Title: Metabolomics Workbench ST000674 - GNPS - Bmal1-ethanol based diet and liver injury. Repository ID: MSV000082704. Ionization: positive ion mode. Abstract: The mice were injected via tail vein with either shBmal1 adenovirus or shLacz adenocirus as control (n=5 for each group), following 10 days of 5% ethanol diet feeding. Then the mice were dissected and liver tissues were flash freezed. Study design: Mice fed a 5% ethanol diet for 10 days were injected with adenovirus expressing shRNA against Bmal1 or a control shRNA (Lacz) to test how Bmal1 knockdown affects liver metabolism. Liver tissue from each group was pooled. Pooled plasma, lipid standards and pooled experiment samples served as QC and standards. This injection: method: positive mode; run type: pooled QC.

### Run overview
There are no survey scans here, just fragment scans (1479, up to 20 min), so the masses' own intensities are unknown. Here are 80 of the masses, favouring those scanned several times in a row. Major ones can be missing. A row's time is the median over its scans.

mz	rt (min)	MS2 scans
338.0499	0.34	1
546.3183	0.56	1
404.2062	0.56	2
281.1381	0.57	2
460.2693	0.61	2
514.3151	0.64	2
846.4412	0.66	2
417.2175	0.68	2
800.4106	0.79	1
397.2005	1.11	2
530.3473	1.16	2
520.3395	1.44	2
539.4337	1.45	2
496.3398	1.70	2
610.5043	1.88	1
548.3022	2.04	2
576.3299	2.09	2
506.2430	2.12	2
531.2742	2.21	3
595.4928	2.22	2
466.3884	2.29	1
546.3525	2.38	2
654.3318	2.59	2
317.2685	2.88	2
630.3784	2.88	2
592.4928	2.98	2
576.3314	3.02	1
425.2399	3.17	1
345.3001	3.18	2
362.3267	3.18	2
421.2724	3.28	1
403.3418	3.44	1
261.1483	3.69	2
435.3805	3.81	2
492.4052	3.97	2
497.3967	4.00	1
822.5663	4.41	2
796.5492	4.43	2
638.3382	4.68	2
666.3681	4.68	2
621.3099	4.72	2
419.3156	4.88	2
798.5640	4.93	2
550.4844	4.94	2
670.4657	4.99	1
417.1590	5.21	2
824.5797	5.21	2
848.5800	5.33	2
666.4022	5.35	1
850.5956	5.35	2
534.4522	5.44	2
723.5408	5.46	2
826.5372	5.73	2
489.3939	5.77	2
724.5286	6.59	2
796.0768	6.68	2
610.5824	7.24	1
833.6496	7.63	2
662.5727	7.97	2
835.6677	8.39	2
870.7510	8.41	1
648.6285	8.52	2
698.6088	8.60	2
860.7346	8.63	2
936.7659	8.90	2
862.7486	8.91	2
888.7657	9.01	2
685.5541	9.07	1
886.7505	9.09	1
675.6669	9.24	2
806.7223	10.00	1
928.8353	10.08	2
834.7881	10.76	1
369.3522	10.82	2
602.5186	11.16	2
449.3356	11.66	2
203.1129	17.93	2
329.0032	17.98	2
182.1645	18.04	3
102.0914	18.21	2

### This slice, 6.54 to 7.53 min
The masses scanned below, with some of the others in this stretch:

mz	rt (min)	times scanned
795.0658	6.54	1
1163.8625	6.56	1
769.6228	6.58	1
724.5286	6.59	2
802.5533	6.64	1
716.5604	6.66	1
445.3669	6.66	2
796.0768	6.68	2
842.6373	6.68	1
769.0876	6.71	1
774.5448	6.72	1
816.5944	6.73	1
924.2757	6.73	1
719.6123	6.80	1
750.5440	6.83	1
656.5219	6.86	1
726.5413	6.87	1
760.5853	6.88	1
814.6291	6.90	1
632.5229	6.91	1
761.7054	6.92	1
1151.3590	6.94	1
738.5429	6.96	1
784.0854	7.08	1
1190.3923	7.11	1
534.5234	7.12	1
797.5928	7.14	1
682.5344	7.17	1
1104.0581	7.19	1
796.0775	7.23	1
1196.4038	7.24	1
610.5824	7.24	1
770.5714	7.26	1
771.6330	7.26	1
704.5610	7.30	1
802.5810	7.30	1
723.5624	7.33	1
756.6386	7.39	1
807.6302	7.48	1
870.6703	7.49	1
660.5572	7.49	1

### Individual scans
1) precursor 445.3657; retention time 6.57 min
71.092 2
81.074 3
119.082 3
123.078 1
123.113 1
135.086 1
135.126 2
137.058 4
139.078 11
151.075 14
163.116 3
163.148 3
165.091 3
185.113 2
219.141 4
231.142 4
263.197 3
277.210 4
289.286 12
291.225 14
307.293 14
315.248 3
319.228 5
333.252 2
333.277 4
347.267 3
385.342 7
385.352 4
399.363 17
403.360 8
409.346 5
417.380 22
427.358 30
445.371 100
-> Ion formula C29H49O3+; adduct and structure open. This scan alone may not settle the call.

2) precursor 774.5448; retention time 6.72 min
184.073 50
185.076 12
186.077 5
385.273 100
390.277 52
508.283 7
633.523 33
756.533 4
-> Ion formula C45H77NO7P+; adduct and structure open.
Peaks:
  184.073 C5H15NO4P+
  390.277 C20H41NO4P+
  508.283 C27H43NO6P+
  756.533 C45H75NO6P+

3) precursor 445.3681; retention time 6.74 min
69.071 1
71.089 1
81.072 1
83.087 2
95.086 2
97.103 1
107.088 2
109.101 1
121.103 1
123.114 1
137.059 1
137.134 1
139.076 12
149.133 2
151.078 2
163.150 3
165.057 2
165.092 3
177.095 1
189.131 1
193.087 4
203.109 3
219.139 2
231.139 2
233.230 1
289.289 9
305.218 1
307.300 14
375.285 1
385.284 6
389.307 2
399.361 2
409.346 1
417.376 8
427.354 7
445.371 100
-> Ion formula C29H49O3+; adduct and structure open.
Peaks:
  69.071 C5H9+
  95.086 C7H11+
  109.101 C8H13+
  137.059 C8H9O2+
  137.134 C10H17+
  139.076 C8H11O2+
  149.133 C11H17+
  165.092 C10H13O2+
  193.087 C11H13O3+
  219.139 C14H19O2+
  231.139 C15H19O2+
  289.289 C21H37+
  307.300 C21H39O+
  389.307 C25H41O3+
  399.361 C28H47O+
  409.346 C29H45O+
  417.376 C28H49O2+
  445.371 C29H49O3+ precursor

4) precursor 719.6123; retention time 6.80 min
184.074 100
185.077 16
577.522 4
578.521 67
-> Lipid SM 35:0;O2 (C40H83N2O6P, [M+H]+); chains and positions are not fixed.
Peaks:
  184.074 C5H15NO4P+

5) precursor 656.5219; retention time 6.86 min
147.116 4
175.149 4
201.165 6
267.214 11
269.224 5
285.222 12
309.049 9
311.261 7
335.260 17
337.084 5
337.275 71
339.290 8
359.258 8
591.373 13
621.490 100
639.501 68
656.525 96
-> [M+NH4]+ of DG 18:2_20:5, C41H66O5 (rule-based lipid annotation). Chain lengths come from the fragments; sn-positions and double-bond positions are open.
Peaks:
  175.149 C13H19+
  201.165 C15H21+
  285.222 C20H29O+
  311.261 C19H35O3+
  335.260 C21H35O3+
  337.275 C21H37O3+
  339.290 C21H39O3+
  359.258 C23H35O3+
  621.490 C41H65O4+
  639.501 C41H67O5+
  656.525 C41H70NO5+ precursor

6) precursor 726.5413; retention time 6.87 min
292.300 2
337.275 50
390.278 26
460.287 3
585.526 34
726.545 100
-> Lipid PE O-36:4 (C41H76NO7P, [M+H]+); chains and positions are not fixed.
Peaks:
  292.300 C20H38N+
  337.275 C21H37O3+
  585.526 C39H69O3+
  726.545 C41H77NO7P+ precursor

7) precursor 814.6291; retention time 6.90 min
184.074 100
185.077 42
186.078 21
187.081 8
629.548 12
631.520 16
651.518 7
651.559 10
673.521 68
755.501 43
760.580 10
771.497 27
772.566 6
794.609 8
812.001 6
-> Level 3: PC 38:2 | C46H88NO8P | [M+H]+. Only the total of carbons and double bonds is known.
Peaks:
  184.074 C5H15NO4P+
  629.548 C41H73O4+
  673.521 C38H74O7P+
  760.580 C46H81O6P+•

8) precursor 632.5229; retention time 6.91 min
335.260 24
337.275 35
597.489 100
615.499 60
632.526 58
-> [M+NH4]+ of DG 18:2_18:3, C39H66O5 (rule-based lipid annotation). Chain lengths come from the fragments; sn-positions and double-bond positions are open.
Peaks:
  335.260 C21H35O3+
  337.275 C21H37O3+
  597.489 C39H65O4+
  615.499 C39H67O5+
  632.526 C39H70NO5+ precursor

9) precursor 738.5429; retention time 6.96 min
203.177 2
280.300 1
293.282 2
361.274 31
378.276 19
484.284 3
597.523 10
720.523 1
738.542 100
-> Ion C42H77NO7P+, likely [M+H]+ of C42H76NO7P; structure open.
Peaks:
  280.300 C19H38N+
  361.274 C23H37O3+
  378.276 C19H41NO4P+
  484.284 C25H43NO6P+
  597.523 C40H69O3+
  738.542 C42H77NO7P+ precursor

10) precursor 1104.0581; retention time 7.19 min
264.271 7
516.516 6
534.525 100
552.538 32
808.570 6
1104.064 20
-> Tentative composition C70H139N2O6+. Some main peaks are unassigned, so the spectrum may be mixed.

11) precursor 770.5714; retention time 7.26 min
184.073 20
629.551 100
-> Ion formula C43H81NO8P+; adduct and structure open. Likely class: Glycerophospholipids.
Peaks:
  184.073 C5H15NO4P+
  629.551 C41H73O4+

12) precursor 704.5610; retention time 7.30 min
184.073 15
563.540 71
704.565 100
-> Ion formula C39H79NO7P+; adduct and structure open.
Peaks:
  184.073 C5H15NO4P+
  563.540 C37H71O3+
  704.565 C39H79NO7P+ precursor

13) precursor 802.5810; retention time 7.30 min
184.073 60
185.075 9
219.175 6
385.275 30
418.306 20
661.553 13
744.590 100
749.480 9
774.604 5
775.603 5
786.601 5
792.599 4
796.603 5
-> Tentative composition C47H81NO7P+. This scan alone may not settle the call.

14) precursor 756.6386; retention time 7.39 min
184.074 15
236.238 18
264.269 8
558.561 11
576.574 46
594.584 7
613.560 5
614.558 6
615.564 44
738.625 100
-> Ion C44H86NO8+, likely [M+H]+ of C44H85NO8; structure open.
Peaks:
  236.238 C16H30N+
  264.269 C18H34N+
  558.561 C38H72NO+
  576.574 C38H74NO2+
  594.584 C38H76NO3+
  613.560 C41H73O3+
  738.625 C44H84NO7+

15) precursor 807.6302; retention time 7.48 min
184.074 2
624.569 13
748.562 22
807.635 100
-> Likely the lipid SM 40:2;O2 (C45H89N2O6P, [M+Na]+). This scan alone may not settle the call.
Peaks:
  748.562 C42H80NNaO6P+
  807.635 C45H89N2NaO6P+ precursor

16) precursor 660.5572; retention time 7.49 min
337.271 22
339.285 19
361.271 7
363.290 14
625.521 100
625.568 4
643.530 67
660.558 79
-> Level 3: DG 18:2_20:3 | C41H70O5 | [M+NH4]+. Double-bond positions are not determined.
Peaks:
  363.290 C23H39O3+
  625.521 C41H69O4+
  643.530 C41H71O5+
  660.558 C41H74NO5+ precursor

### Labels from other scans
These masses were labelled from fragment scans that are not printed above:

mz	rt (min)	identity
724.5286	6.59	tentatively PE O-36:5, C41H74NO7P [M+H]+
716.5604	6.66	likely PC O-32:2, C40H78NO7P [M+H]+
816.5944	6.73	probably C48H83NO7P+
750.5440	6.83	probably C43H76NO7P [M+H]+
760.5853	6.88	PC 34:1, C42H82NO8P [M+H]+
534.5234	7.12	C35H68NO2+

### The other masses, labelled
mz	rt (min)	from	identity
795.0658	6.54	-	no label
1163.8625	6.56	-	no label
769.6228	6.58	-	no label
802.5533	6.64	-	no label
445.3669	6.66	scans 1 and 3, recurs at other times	probably C29H49O3+ (perhaps background, or a peak's tail)
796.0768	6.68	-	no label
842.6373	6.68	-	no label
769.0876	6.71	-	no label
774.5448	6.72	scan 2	C45H77NO7P+
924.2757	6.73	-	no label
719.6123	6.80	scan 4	SM 35:0;O2, C40H83N2O6P [M+H]+
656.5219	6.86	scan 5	DG 18:2_20:5, C41H66O5 [M+NH4]+
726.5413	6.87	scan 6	PE O-36:4, C41H76NO7P [M+H]+
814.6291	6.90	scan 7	PC 38:2, C46H88NO8P [M+H]+
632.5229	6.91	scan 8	DG 18:2_18:3, C39H66O5 [M+NH4]+
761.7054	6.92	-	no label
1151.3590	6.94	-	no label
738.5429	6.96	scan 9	probably C42H76NO7P [M+H]+
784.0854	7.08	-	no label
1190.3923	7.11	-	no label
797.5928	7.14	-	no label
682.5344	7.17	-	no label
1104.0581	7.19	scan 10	tentatively C70H139N2O6+ (the spectrum may be mixed)
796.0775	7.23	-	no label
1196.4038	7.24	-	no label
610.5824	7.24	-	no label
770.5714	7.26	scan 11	C43H81NO8P+
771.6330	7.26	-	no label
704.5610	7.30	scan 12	C39H79NO7P+
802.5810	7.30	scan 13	tentatively C47H81NO7P+
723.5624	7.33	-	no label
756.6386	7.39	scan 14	probably C44H85NO8 [M+H]+
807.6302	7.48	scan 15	likely SM 40:2;O2, C45H89N2O6P [M+Na]+
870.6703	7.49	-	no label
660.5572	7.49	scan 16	DG 18:2_20:3, C41H70O5 [M+NH4]+